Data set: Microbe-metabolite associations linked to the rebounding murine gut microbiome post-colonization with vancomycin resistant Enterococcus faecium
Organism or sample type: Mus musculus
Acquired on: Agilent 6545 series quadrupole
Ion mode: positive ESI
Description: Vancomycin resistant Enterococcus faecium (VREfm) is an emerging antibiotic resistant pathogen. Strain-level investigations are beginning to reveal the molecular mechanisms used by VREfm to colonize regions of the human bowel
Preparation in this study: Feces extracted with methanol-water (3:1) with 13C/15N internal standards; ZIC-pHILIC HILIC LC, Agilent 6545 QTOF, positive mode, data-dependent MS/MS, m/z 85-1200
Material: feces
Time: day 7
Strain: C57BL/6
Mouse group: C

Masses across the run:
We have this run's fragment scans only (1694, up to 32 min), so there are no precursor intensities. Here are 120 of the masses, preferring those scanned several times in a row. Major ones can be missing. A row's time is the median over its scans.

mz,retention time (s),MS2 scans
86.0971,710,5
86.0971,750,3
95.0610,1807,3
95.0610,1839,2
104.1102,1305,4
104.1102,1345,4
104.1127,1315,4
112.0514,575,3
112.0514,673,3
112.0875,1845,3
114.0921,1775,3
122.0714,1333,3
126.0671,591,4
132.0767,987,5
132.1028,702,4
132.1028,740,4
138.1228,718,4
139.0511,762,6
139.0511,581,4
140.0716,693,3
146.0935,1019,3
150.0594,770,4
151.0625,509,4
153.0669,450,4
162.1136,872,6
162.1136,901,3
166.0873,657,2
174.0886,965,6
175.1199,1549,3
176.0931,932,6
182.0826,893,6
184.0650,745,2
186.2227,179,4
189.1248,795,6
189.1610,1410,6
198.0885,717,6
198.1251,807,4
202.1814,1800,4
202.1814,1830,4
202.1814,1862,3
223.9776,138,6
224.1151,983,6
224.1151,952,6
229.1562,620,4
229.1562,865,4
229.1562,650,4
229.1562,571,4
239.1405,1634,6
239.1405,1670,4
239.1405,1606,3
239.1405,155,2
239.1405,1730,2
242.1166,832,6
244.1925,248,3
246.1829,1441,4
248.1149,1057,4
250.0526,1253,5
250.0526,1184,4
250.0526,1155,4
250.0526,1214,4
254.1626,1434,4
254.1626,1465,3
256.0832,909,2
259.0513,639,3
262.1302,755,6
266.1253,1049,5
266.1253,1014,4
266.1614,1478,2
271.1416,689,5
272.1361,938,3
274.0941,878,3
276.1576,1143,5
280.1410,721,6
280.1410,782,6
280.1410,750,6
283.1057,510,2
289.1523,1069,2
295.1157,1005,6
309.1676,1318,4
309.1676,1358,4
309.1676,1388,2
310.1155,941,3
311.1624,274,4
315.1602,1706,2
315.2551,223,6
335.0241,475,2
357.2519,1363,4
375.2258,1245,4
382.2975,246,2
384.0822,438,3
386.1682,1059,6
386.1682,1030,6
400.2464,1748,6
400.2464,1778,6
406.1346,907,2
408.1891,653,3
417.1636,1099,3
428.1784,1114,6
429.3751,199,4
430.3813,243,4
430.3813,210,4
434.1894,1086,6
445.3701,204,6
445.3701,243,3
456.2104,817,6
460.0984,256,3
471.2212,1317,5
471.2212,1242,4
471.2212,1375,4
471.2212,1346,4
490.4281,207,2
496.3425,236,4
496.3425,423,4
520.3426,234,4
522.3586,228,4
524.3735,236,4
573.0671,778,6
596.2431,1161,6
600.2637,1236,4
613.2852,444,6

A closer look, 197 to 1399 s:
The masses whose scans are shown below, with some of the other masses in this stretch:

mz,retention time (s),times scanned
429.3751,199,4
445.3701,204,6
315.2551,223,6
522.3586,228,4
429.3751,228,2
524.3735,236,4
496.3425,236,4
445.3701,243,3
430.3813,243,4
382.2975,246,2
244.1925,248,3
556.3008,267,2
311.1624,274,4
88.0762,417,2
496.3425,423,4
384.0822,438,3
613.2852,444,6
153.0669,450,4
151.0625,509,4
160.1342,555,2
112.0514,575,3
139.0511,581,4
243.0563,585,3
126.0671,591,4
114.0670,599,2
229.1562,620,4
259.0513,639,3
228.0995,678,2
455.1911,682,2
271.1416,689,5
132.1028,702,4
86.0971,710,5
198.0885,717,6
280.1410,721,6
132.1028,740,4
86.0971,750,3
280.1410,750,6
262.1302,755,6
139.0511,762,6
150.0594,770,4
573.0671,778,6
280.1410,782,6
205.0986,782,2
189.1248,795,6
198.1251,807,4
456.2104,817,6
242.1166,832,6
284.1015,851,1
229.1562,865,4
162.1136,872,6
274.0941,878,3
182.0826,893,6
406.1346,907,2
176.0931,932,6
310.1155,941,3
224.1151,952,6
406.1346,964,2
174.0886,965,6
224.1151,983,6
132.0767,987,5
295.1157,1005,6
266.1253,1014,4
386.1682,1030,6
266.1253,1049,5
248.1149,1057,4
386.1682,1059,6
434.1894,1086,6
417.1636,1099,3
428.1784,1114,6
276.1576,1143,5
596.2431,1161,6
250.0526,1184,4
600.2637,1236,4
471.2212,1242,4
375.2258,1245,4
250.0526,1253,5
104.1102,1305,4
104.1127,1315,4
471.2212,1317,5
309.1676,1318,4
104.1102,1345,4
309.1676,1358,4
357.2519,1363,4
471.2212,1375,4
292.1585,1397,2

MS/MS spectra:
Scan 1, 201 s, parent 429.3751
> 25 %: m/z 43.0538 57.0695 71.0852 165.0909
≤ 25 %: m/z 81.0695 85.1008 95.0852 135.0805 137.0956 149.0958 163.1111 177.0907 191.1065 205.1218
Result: Best ion formula, uncertain: C29H49O2+. Likely class: Prenol lipids.
Fragment ions: 205.1218 C13H17O2+; 191.1065 C12H15O2+; 177.0907 C11H13O2+; 165.0909 C10H13O2+; 163.1111 C11H15O+; 149.0958 C10H13O+; 137.0956 C9H13O+; 135.0805 C9H11O+; 95.0852 C7H11+; 85.1008 C6H13+; 81.0695 C6H9+; 71.0852 C5H11+; 57.0695 C4H9+; 43.0538 C3H7+

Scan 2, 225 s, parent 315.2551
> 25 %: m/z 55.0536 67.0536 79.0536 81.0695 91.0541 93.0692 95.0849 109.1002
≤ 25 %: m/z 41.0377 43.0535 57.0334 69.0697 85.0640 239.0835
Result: Likely formula C18H34O4 ([M+H]+, ion C18H35O4+). Likely class: Fatty Acyls.
Fragment ions: 109.1002 C8H13+; 95.0849 C7H11+; 93.0692 C7H9+; 91.0541 C7H7+; 85.0640 C5H9O+; 81.0695 C6H9+; 79.0536 C6H7+; 69.0697 C5H9+; 67.0536 C5H7+; 57.0334 C3H5O+; 55.0536 C4H7+; 43.0535 C3H7+; 41.0377 C3H5+

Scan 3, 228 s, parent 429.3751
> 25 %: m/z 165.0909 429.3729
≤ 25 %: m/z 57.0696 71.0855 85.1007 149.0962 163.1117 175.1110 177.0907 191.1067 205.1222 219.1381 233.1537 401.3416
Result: Ion formula C29H49O2+; adduct and structure open. Likely class: Prenol lipids.
Fragment ions: 429.3729 C29H49O2+ precursor; 401.3416 C27H45O2+ (C2H4 lost); 233.1537 C15H21O2+ (C14H28 lost); 219.1381 C14H19O2+; 205.1222 C13H17O2+; 191.1067 C12H15O2+; 177.0907 C11H13O2+; 175.1110 C12H15O+; 165.0909 C10H13O2+; 163.1117 C11H15O+; 149.0962 C10H13O+; 85.1007 C6H13+; 71.0855 C5H11+; 57.0696 C4H9+

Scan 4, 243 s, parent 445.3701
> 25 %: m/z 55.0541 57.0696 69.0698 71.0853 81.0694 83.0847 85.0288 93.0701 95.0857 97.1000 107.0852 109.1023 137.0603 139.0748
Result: Small ions: 107.0852 C8H11+, 95.0857 C7H11+, 93.0701 C7H9+, 81.0694 C6H9+, 71.0853 C5H11+, 69.0698 C5H9+, 57.0696 C4H9+, 55.0541 C4H7+.

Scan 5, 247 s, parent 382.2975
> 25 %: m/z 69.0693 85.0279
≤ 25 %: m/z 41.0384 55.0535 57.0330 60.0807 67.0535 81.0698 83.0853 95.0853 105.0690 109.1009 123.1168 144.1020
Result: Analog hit: CAR 18:2 | [M+H]+ | delta -42.0470 | -C3H6. 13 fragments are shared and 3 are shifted. So [M+H]+ of C22H39NO4. Reads as C3H6 fewer (shorter chain). The link is tentative.
Fragment ions: 144.1020 C7H14NO2+; 123.1168 C9H15+; 109.1009 C8H13+; 105.0690 C8H9+; 95.0853 C7H11+; 85.0279 C4H5O2+; 83.0853 C6H11+; 81.0698 C6H9+; 69.0693 C5H9+; 67.0535 C5H7+; 60.0807 C3H10N+; 57.0330 C3H5O+; 55.0535 C4H7+; 41.0384 C3H5+

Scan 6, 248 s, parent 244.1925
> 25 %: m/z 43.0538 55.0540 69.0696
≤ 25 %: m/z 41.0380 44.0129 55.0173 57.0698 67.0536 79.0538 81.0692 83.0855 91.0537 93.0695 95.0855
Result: Likely formula C13H25NO3 ([M+H]+, ion C13H26NO3+). Likely class: Fatty Acyls.
Fragment ions: 95.0855 C7H11+ (C6H15NO3 lost); 93.0695 C7H9+; 91.0537 C7H7+; 83.0855 C6H11+ (C7H15NO3 lost); 81.0692 C6H9+ (C7H17NO3 lost); 79.0538 C6H7+; 69.0696 C5H9+ (C8H17NO3 lost); 67.0536 C5H7+ (C8H19NO3 lost); 57.0698 C4H9+ (C9H17NO3 lost); 55.0540 C4H7+ (C9H19NO3 lost); 55.0173 C3H3O+ (C10H23NO2 lost); 44.0129 CH2NO+; 43.0538 C3H7+; 41.0380 C3H5+
Ranked candidates for C13H25NO3 [M+H]+: 13-amino-13-oxotridecanoic acid, NC(=O)CCCCCCCCCCCC(=O)O (in silico), p=0.14; other, p=0.86

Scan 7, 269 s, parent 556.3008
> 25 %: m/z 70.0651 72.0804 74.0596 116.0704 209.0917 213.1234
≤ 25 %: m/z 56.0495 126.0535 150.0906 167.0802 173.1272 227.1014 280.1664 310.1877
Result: Ion formula C25H42N5O9+; adduct and structure open. Likely class: Polypeptides.
Fragment ions: 227.1014 C10H15N2O4+; 213.1234 C10H17N2O3+; 209.0917 C10H13N2O3+; 116.0704 C5H10NO2+; 74.0596 C3H8NO+; 72.0804 C4H10N+; 70.0651 C4H8N+

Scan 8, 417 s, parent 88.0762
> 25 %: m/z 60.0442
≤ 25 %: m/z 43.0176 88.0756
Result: Likely formula C4H9NO ([M+H]+, ion C4H10NO+).
Fragment ions: 88.0756 C4H10NO+ precursor; 60.0442 C2H6NO+ (C2H4 lost); 43.0176 C2H3O+ (C2H7N lost)

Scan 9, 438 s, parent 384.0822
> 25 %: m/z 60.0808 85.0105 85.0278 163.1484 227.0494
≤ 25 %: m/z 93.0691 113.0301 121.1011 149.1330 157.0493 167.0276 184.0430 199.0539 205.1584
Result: Likely formula C14H17N5O4S2 ([M+H]+, ion C14H18N5O4S2+).
Fragment ions: 199.0539 C8H11N2O2S+ (C6H7N3O2S lost); 184.0430 C8H10NO2S+; 167.0276 C7H7N2OS+; 157.0493 C7H9O4+; 149.1330 C11H17+; 121.1011 C9H13+; 93.0691 C7H9+; 85.0278 C4H5O2+; 85.0105 C4H5S+; 60.0808 C3H10N+
Ranked candidates for C14H17N5O4S2 [M+H]+: COCC1=CSC2C(NC(=O)C(=NOC)c3csc(N)n3)C(=O)N2C1 (in silico), p=0.15; other, p=0.85

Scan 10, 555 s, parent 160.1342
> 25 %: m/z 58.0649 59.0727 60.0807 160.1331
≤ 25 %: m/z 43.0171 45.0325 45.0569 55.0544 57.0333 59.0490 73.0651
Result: Ion formula C8H18NO2+; adduct and structure open.
Fragment ions: 160.1331 C8H18NO2+ precursor; 73.0651 C4H9O+ (C4H9NO lost); 60.0807 C3H10N+ (C5H8O2 lost); 59.0490 C3H7O+ (C5H11NO lost); 58.0649 C3H8N+ (C5H10O2 lost); 57.0333 C3H5O+ (C5H13NO lost); 55.0544 C4H7+ (C4H11NO2 lost); 45.0325 C2H5O+ (C6H13NO lost)

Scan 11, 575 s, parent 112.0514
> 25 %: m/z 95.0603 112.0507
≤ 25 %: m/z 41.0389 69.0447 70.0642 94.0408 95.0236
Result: Ion formula C4H6N3O+; adduct and structure open.

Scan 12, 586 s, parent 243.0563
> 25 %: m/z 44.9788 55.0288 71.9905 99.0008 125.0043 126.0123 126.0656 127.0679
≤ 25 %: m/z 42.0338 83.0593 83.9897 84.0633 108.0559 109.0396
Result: [M+H]+ of C8H10N4O3S; best candidate, uncertain: CON=C(C(=O)NCC=O)c1csc(N)n1. Likely class: Azoles.
Fragment ions: 126.0656 C5H8N3O+ (C3H3NO2S lost); 126.0123 C4H4N3S+ (C4H7NO3 lost); 125.0043 C4H3N3S+•; 109.0396 C5H5N2O+ (C3H6N2O2S lost); 108.0559 C5H6N3+ (C3H5NO3S lost); 99.0008 C3H3N2S+ (C5H8N2O3 lost); 83.9897 C3H2NS+ (C5H9N3O3 lost); 83.0593 C4H7N2+ (C4H4N2O3S lost); 71.9905 C2H2NS+ (C6H9N3O3 lost); 55.0288 C2H3N2+ (C6H8N2O3S lost); 44.9788 CHS+ (C7H10N4O3 lost); 42.0338 C2H4N+
Ranked candidates for C8H10N4O3S [M+H]+: CON=C(C(=O)NCC=O)c1csc(N)n1, p=0.65; other, p=0.35

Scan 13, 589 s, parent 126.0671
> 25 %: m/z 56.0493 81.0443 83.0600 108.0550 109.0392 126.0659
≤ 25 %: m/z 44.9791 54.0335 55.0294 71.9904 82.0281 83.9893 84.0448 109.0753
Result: [M+H]+, C5H7N3O, Cc1c[nH]c(=O)nc1N, 5-methylcytosine [level 2]. (Organoheterocyclic compounds / Diazines).
Fragment ions: 126.0659 C5H8N3O+ precursor; 109.0392 C5H5N2O+ (NH3 lost); 108.0550 C5H6N3+ (H2O lost); 83.0600 C4H7N2+ (HNCO lost); 82.0281 C4H4NO+ (CH4N2 lost); 81.0443 C4H5N2+ (CH3NO lost); 56.0493 C3H6N+ (C2H2N2O lost); 54.0335 C3H4N+ (C2H4N2O lost)

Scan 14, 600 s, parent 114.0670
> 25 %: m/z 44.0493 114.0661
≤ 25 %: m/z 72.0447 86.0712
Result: Likely formula C4H7N3O ([M+H]+, ion C4H8N3O+).
Fragment ions: 114.0661 C4H8N3O+ precursor; 86.0712 C3H8N3+ (CO lost); 44.0493 C2H6N+ (C2H2N2O lost)
Ranked candidates for C4H7N3O [M+H]+: Creatinine, CN1CC(=O)NC1=N, p=0.44; other, p=0.56

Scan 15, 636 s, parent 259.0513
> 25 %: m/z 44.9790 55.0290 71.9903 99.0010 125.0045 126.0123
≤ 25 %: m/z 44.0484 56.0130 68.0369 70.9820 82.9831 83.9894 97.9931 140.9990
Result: Likely formula C8H10N4O4S ([M+H]+, ion C8H11N4O4S+).
Fragment ions: 126.0123 C4H4N3S+ (C4H7NO4 lost); 125.0045 C6H5OS+ (C2H6N4O3 lost); 99.0010 C3H3N2S+ (C5H8N2O4 lost); 97.9931 C3H2N2S+•; 83.9894 C3H2NS+ (C5H9N3O4 lost); 71.9903 C2H2NS+ (C6H9N3O4 lost); 56.0130 C2H2NO+; 55.0290 C2H3N2+; 44.9790 CHS+; 44.0484 C2H6N+
Ranked candidates for C8H10N4O4S [M+H]+: CON=C(C(=O)NCC(=O)O)c1csc(N)n1 (in silico), p=0.17; other, p=0.83

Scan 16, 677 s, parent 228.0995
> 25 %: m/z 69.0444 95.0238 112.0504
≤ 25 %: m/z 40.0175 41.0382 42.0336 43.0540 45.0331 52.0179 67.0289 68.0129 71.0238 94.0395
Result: Neutral formula C9H13N3O4 ([M+H]+); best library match Deoxycytidine, SMILES N=c1ccn(C2CC(O)C(CO)O2)c(O)n1. Belongs to Nucleosides, nucleotides, and analogues / Pyrimidine nucleosides.
Fragment ions: 112.0504 C4H6N3O+ from *n1ccc(=N)nc1O; 95.0238 C4H3N2O+ (C5H11NO3 lost); 94.0395 C4H4N3+ (C5H10O4 lost); 69.0444 C3H5N2+ (C6H9NO4 lost); 68.0129 C3H2NO+ (C6H12N2O3 lost); 67.0289 C3H3N2+ (C6H11NO4 lost); 52.0179 C3H2N+ (C6H12N2O4 lost); 45.0331 C2H5O+ (C7H9N3O3 lost); 43.0540 C3H7+ (C6H7N3O4 lost); 42.0336 C2H4N+ (C7H10N2O4 lost); 41.0382 C3H5+ (C6H9N3O4 lost)

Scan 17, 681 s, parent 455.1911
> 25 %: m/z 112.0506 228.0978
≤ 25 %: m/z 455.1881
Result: Appears at about the same time as scan 16, and together they fit one molecule, C9H13N3O4, as [M+H]+ there and [2M+H]+ here. So this ion is probably C18H27N6O8+.
Fragment ions: 455.1881 C18H27N6O8+ precursor; 228.0978 C9H14N3O4+; 112.0506 C4H6N3O+

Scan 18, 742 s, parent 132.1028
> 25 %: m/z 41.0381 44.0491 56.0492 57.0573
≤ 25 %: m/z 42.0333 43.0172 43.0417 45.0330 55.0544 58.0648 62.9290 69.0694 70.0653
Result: Likely formula C6H13NO2 ([M+H]+, ion C6H14NO2+). Likely class: Carboxylic acids and derivatives.
Fragment ions: 70.0653 C4H8N+ (C2H6O2 lost); 69.0694 C5H9+ (CH5NO2 lost); 58.0648 C3H8N+ (C3H6O2 lost); 56.0492 C3H6N+ (C3H8O2 lost); 55.0544 C4H7+ (C2H7NO2 lost); 45.0330 C2H5O+ (C4H9NO lost); 44.0491 C2H6N+ (C4H8O2 lost); 42.0333 C2H4N+ (C4H10O2 lost); 41.0381 C3H5+ (C3H9NO2 lost)
Ranked candidates for C6H13NO2 [M+H]+: Leucine, CC(C)CC(N)C(=O)O, p=0.40; Isoleucine, CCC(C)C(N)C(=O)O, p=0.20; other, p=0.40

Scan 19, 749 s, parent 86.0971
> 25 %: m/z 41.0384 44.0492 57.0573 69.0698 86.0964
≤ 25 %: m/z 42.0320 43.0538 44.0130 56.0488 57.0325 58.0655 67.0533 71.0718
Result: Ion formula C5H12N+; adduct and structure open.
Fragment ions: 86.0964 C5H12N+ precursor; 69.0698 C5H9+ (NH3 lost); 58.0655 C3H8N+ (C2H4 lost); 56.0488 C3H6N+ (C2H6 lost); 44.0492 C2H6N+ (C3H6 lost); 41.0384 C3H5+ (C2H7N lost)

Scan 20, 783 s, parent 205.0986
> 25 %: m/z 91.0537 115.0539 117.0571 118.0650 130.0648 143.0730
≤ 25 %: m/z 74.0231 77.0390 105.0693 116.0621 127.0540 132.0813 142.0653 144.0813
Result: C11H12N2O2, seen as [M+H]+. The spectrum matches Tryptophan, NC(Cc1c[nH]c2ccccc12)C(=O)O (MSI level 2). Stereochemistry is not determined. Class: Organoheterocyclic compounds > Indoles and derivatives.
Fragment ions: 144.0813 C10H10N+ (CH3NO2 lost); 143.0730 C10H9N+•; 142.0653 C10H8N+ (CH5NO2 lost); 132.0813 C9H10N+ from *Cc1c[nH]c2ccccc12; 130.0648 C9H8N+ indolylmethyl (quinolinium); 127.0540 C10H7+ (CH6N2O2 lost); 118.0650 C8H8N+ from *c1c[nH]c2ccccc12; 117.0571 C8H7N+•; 116.0621 C9H8+•; 115.0539 C9H7+ (C2H6N2O2 lost); 105.0693 C8H9+ (C3H4N2O2 lost); 91.0537 C7H7+ (C4H6N2O2 lost); 77.0390 C6H5+ phenyl; 74.0231 C2H4NO2+ (C9H9N lost)

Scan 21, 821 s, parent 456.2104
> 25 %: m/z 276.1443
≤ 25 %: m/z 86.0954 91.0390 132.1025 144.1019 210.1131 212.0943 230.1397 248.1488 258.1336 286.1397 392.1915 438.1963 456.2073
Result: Likely formula C18H33NO12 ([M+H]+, ion C18H34NO12+).
Fragment ions: 456.2073 C18H34NO12+ precursor; 438.1963 C18H32NO11+ (H2O lost); 392.1915 C17H30NO9+ (CH2O2 + H2O lost); 276.1443 C12H22NO6+ (C6H12O6 lost); 258.1336 C12H20NO5+ (C6H14O7 lost); 248.1488 C11H22NO5+; 210.1131 C11H16NO3+; 144.1019 C7H14NO2+; 132.1025 C6H14NO2+
Ranked candidates for C18H33NO12 [M+H]+: CC(C)CC(NCC1(O)OCC(O)C(OC2OC(CO)C(O)C(O)C2O)C1O)C(=O)O, p=0.23; CC(C)CC(NCC1(O)OC(CO)C(OC2OC(CO)C(O)C(O)C2O)C1O)C(=O)O, p=0.13; other, p=0.64

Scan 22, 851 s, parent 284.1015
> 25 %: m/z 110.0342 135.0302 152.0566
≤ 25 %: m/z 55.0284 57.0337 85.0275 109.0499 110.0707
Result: Likely formula C10H13N5O5 ([M+H]+, ion C10H14N5O5+). Likely class: Purine nucleosides.
Fragment ions: 152.0566 C5H6N5O+ (C5H8O4 lost); 135.0302 C5H3N4O+ (C5H11NO4 lost); 110.0707 C5H8N3+ (C5H6N2O5 lost); 110.0342 C4H4N3O+ (C6H10N2O4 lost); 55.0284 C2H3N2+
Ranked candidates for C10H13N5O5 [M+H]+: Guanosine, Nc1nc2c(ncn2C2OC(CO)C(O)C2O)c(=O)[nH]1, p=0.40; other, p=0.60

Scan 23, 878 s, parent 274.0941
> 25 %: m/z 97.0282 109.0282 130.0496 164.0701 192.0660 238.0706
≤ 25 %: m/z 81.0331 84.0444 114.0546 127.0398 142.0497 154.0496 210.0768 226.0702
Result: Ion formula C11H16NO7+; adduct and structure open. Likely class: Carboxylic acids and derivatives.
Fragment ions: 238.0706 C11H12NO5+ (2 H2O lost); 226.0702 C10H12NO5+ (CH4O2 lost); 192.0660 C10H10NO3+; 164.0701 C9H10NO2+ (C2H6O5 lost); 154.0496 C7H8NO3+ (C4H8O4 lost); 142.0497 C6H8NO3+ (C5H8O4 lost); 130.0496 C5H8NO3+ (C6H8O4 lost); 114.0546 C5H8NO2+ (C6H8O5 lost); 109.0282 C6H5O2+ (C5H11NO5 lost); 97.0282 C5H5O2+ (C6H11NO5 lost); 84.0444 C4H6NO+ (C7H10O6 lost); 81.0331 C5H5O+ (C6H11NO6 lost)
Ranked candidates for C11H17NO8 [M+H-H2O]+: N-Fructosyl pyroglutamate, O=C(O)C1CCC(=O)N1CC1(O)OC(CO)C(O)C1O, p=0.12; O=C(O)C1CCC(=O)N1CC1(O)OCC(O)C(O)C1O, p=0.07; O=C(CN1C(=O)CCC1C(=O)O)C(O)C(O)C(O)CO, p=0.04; other, p=0.77

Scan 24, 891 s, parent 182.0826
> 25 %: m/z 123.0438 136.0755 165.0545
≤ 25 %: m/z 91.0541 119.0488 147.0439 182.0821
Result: C9H11NO3, seen as [M+H]+. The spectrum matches Tyrosine, OC(=O)C(N)Cc1ccc(O)cc1 (MSI level 2). (Organic acids and derivatives > Carboxylic acids and derivatives).
Fragment ions: 182.0821 C9H12NO3+ precursor; 165.0545 C9H9O3+ (NH3 lost); 147.0439 C9H7O2+ (H2O + NH3 lost); 136.0755 C8H10NO+ (CH2O2 lost); 123.0438 C7H7O2+ (C2H5NO lost); 119.0488 C8H7O+ (CH5NO2 lost); 91.0541 C7H7+ (C2H5NO3 lost)

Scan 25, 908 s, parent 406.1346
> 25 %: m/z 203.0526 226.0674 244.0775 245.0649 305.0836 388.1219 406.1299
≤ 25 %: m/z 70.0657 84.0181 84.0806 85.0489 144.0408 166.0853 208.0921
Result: Tentative: Gal.beta.1-4GlcNAc (C14H25NO11, [M+Na]+), CC(=O)NC1C(O)OC(CO)C(OC2OC(CO)C(O)C(O)C2O)C1O, or a close isomer. Compound class: Organooxygen compounds.
Fragment ions: 406.1299 C14H25NNaO11+ precursor; 388.1219 C14H23NNaO10+ (H2O lost); 305.0836 C10H18NaO9+ (C4H7NO2 lost); 245.0649 C10H13O7+; 226.0674 C8H13NNaO5+ (C6H12O6 lost); 203.0526 C6H12NaO6+

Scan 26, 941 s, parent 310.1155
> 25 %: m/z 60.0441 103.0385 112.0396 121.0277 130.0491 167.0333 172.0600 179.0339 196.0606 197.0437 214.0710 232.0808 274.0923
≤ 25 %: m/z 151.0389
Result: Likely formula C11H19NO9 ([M+H]+, ion C11H20NO9+). Likely class: Organooxygen compounds.
Fragment ions: 274.0923 C11H16NO7+ (2 H2O lost); 232.0808 C9H14NO6+ (C2H6O3 lost); 214.0710 C9H12NO5+; 197.0437 C9H9O5+; 196.0606 C9H10NO4+; 179.0339 C9H7O4+; 172.0600 C7H10NO4+ (C4H10O5 lost); 167.0333 C8H7O4+; 151.0389 C8H7O3+; 130.0491 C5H8NO3+ (C6H12O6 lost); 121.0277 C7H5O2+; 112.0396 C5H6NO2+ (C6H14O7 lost); 103.0385 C4H7O3+; 60.0441 C2H6NO+

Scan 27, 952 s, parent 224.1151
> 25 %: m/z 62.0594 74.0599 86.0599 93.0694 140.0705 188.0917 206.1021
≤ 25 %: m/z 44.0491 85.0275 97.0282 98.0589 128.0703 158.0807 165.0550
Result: Likely formula C8H17NO6 ([M+H]+, ion C8H18NO6+). Likely class: Organooxygen compounds.
Fragment ions: 206.1021 C8H16NO5+ (H2O lost); 188.0917 C8H14NO4+ (2 H2O lost); 158.0807 C7H12NO3+; 140.0705 C7H10NO2+; 128.0703 C6H10NO2+; 98.0589 C5H8NO+; 97.0282 C5H5O2+; 93.0694 C7H9+; 86.0599 C4H8NO+ (C4H10O5 lost); 85.0275 C4H5O2+; 74.0599 C3H8NO+ (C5H10O5 lost); 62.0594 C2H8NO+ (C6H10O5 lost); 44.0491 C2H6N+ (C6H12O6 lost)

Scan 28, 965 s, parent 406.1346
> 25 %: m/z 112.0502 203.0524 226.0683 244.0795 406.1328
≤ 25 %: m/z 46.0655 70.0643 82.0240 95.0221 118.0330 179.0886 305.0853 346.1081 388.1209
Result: Likely formula C14H25NO11 ([M+Na]+, ion C14H25NNaO11+). Likely class: Organooxygen compounds.
Fragment ions: 406.1328 C14H25NNaO11+ precursor; 388.1209 C14H23NNaO10+ (H2O lost); 305.0853 C12H17O9+; 244.0795 C8H15NNaO6+ (C6H10O5 lost); 226.0683 C8H13NNaO5+ (C6H12O6 lost); 203.0524 C6H12NaO6+; 70.0643 C4H8N+; 46.0655 C2H8N+
Ranked candidates for C14H25NO11 [M+Na]+: Glycan Lacto-N-biose, CC(=O)NC1C(O)OC(CO)C(O)C1OC1OC(CO)C(O)C(O)C1O, p=0.23; CC(=O)NC1C(CO)OC(O)C(O)C1OC1OC(CO)C(O)C(O)C1O, p=0.09; beta-GalNAc-(1->4)-Gal, CC(=O)NC1C(OC2C(CO)OC(O)C(O)C2O)OC(CO)C(O)C1O, p=0.05; Gal.beta.1-4GlcNAc, CC(=O)NC1C(O)OC(CO)C(OC2OC(CO)C(O)C(O)C2O)C1O, p=0.04; other, p=0.59

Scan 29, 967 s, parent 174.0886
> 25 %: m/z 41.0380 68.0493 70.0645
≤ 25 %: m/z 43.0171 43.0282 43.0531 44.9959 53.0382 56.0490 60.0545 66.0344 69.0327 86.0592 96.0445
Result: Likely formula C6H11N3O3 ([M+H]+, ion C6H12N3O3+). Likely class: Carboxylic acids and derivatives.
Fragment ions: 96.0445 C5H6NO+ (CH6N2O2 lost); 86.0592 C4H8NO+ (C2H4N2O2 lost); 70.0645 C4H8N+ (C2H4N2O3 lost); 69.0327 C4H5O+ (C2H7N3O2 lost); 68.0493 C4H6N+ (C2H6N2O3 lost); 56.0490 C3H6N+ (C3H6N2O3 lost); 41.0380 C3H5+ (C3H7N3O3 lost)
Ranked candidates for C6H11N3O3 [M+H]+: 2-oxoarginine, N=C(N)NCCCC(=O)C(=O)O, p=0.38; 5-(hydrazinylmethylideneamino)-2-oxopentanoic acid, NN=CNCCCC(=O)C(=O)O, p=0.09; 2-hydroxy-1-methanehydrazonoylpyrrolidine-2-carboxylic acid, NN=CN1CCCC1(O)C(=O)O, p=0.05; other, p=0.48

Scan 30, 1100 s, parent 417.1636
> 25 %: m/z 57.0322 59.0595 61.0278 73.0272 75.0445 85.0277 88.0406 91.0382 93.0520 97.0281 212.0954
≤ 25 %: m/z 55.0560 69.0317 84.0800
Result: Small ions: 97.0281 C5H5O2+, 61.0278 C2H5O2+.

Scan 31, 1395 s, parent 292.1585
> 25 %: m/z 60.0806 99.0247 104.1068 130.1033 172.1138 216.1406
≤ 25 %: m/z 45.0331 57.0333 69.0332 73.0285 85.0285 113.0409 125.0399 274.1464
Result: Precursor loses H2O to 274.1464, C6H10O5 to 130.1033. Small ions: 104.1068 C5H14NO+, 85.0285 C4H5O2+, 73.0285 C3H5O2+, 69.0332 C4H5O+, 60.0806 C3H10N+, 57.0333 C3H5O+, 45.0331 C2H5O+. Possible markers: 104.1068 (choline).

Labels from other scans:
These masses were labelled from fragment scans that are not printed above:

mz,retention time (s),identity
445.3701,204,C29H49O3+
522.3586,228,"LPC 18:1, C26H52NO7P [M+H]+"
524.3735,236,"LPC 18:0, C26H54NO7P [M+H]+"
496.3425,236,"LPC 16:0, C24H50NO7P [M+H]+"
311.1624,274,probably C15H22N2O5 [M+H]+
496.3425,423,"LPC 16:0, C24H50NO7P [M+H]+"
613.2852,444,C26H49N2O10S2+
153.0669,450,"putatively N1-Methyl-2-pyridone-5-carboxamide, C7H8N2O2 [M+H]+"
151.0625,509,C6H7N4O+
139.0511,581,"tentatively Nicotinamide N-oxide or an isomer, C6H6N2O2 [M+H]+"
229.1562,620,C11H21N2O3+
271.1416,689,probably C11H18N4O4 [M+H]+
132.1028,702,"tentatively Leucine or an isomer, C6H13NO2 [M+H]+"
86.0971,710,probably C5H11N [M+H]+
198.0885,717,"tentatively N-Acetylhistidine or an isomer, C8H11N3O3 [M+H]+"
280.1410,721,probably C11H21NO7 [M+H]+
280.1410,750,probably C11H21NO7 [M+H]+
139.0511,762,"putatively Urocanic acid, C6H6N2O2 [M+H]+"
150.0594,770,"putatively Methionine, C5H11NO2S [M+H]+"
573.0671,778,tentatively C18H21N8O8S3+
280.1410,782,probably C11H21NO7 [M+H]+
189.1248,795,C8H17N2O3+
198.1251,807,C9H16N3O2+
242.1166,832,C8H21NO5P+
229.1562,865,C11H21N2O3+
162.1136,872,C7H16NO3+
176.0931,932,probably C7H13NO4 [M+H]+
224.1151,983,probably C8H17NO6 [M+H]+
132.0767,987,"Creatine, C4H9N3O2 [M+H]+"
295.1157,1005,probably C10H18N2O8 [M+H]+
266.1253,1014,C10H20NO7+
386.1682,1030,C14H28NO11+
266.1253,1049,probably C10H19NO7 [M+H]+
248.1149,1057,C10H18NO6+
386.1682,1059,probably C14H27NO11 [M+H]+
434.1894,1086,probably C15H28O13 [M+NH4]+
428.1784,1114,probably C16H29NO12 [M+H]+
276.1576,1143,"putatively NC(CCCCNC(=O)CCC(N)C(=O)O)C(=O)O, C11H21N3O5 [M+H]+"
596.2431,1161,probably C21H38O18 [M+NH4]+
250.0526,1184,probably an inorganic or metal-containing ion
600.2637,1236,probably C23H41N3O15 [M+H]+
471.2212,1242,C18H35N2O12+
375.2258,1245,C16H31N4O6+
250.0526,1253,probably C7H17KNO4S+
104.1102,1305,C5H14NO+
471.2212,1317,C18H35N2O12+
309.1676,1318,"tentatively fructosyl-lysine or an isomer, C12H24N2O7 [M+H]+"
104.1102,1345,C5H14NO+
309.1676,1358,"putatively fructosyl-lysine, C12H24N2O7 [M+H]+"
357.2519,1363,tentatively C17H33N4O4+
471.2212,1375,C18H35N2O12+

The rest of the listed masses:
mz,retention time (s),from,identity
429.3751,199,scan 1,tentatively C29H49O2+
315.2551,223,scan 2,probably C18H34O4 [M+H]+
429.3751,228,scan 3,C29H49O2+
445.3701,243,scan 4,not assigned
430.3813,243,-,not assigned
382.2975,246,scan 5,probably C22H39NO4 [M+H]+
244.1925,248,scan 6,probably C13H25NO3 [M+H]+
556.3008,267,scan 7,C25H42N5O9+
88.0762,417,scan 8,probably C4H9NO [M+H]+
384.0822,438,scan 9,probably C14H17N5O4S2 [M+H]+
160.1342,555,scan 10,C8H18NO2+
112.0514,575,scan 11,probably C4H6N3O+
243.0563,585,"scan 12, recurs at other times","tentatively CON=C(C(=O)NCC=O)c1csc(N)n1, C8H10N4O3S [M+H]+ (perhaps background, or a peak's tail)"
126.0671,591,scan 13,"putatively 5-methylcytosine, C5H7N3O [M+H]+"
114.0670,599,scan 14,probably C4H7N3O [M+H]+
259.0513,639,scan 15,probably C8H10N4O4S [M+H]+
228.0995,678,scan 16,"putatively Deoxycytidine, C9H13N3O4 [M+H]+"
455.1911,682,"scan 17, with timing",probably [2M+H]+ of the molecule that gives 228.0995 (putatively Deoxycytidine)
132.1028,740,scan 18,probably C6H13NO2 [M+H]+
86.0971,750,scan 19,C5H12N+
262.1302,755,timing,probably [M+H-H2O]+ of the molecule that gives 280.1410 (C11H21NO7)
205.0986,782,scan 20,"putatively Tryptophan, C11H12N2O2 [M+H]+"
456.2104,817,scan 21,probably C18H33NO12 [M+H]+
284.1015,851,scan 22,probably C10H13N5O5 [M+H]+
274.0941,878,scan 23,C11H16NO7+
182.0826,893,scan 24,"putatively Tyrosine, C9H11NO3 [M+H]+"
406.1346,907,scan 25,"tentatively Gal.beta.1-4GlcNAc or an isomer, C14H25NO11 [M+Na]+"
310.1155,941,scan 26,probably C11H19NO9 [M+H]+
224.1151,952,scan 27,probably C8H17NO6 [M+H]+
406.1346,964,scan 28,probably C14H25NO11 [M+Na]+
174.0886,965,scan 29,probably C6H11N3O3 [M+H]+
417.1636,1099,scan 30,not assigned
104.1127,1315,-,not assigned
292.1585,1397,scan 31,not assigned

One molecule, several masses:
- At 678 s, 2 masses probably come from one molecule, putatively Deoxycytidine (C9H13N3O4): 228.0995 [M+H]+ and 455.1911 [2M+H]+.
- At 750 s, 2 masses probably come from one molecule, C11H21NO7: 280.1410 [M+H]+ and 262.1302 [M+H-H2O]+.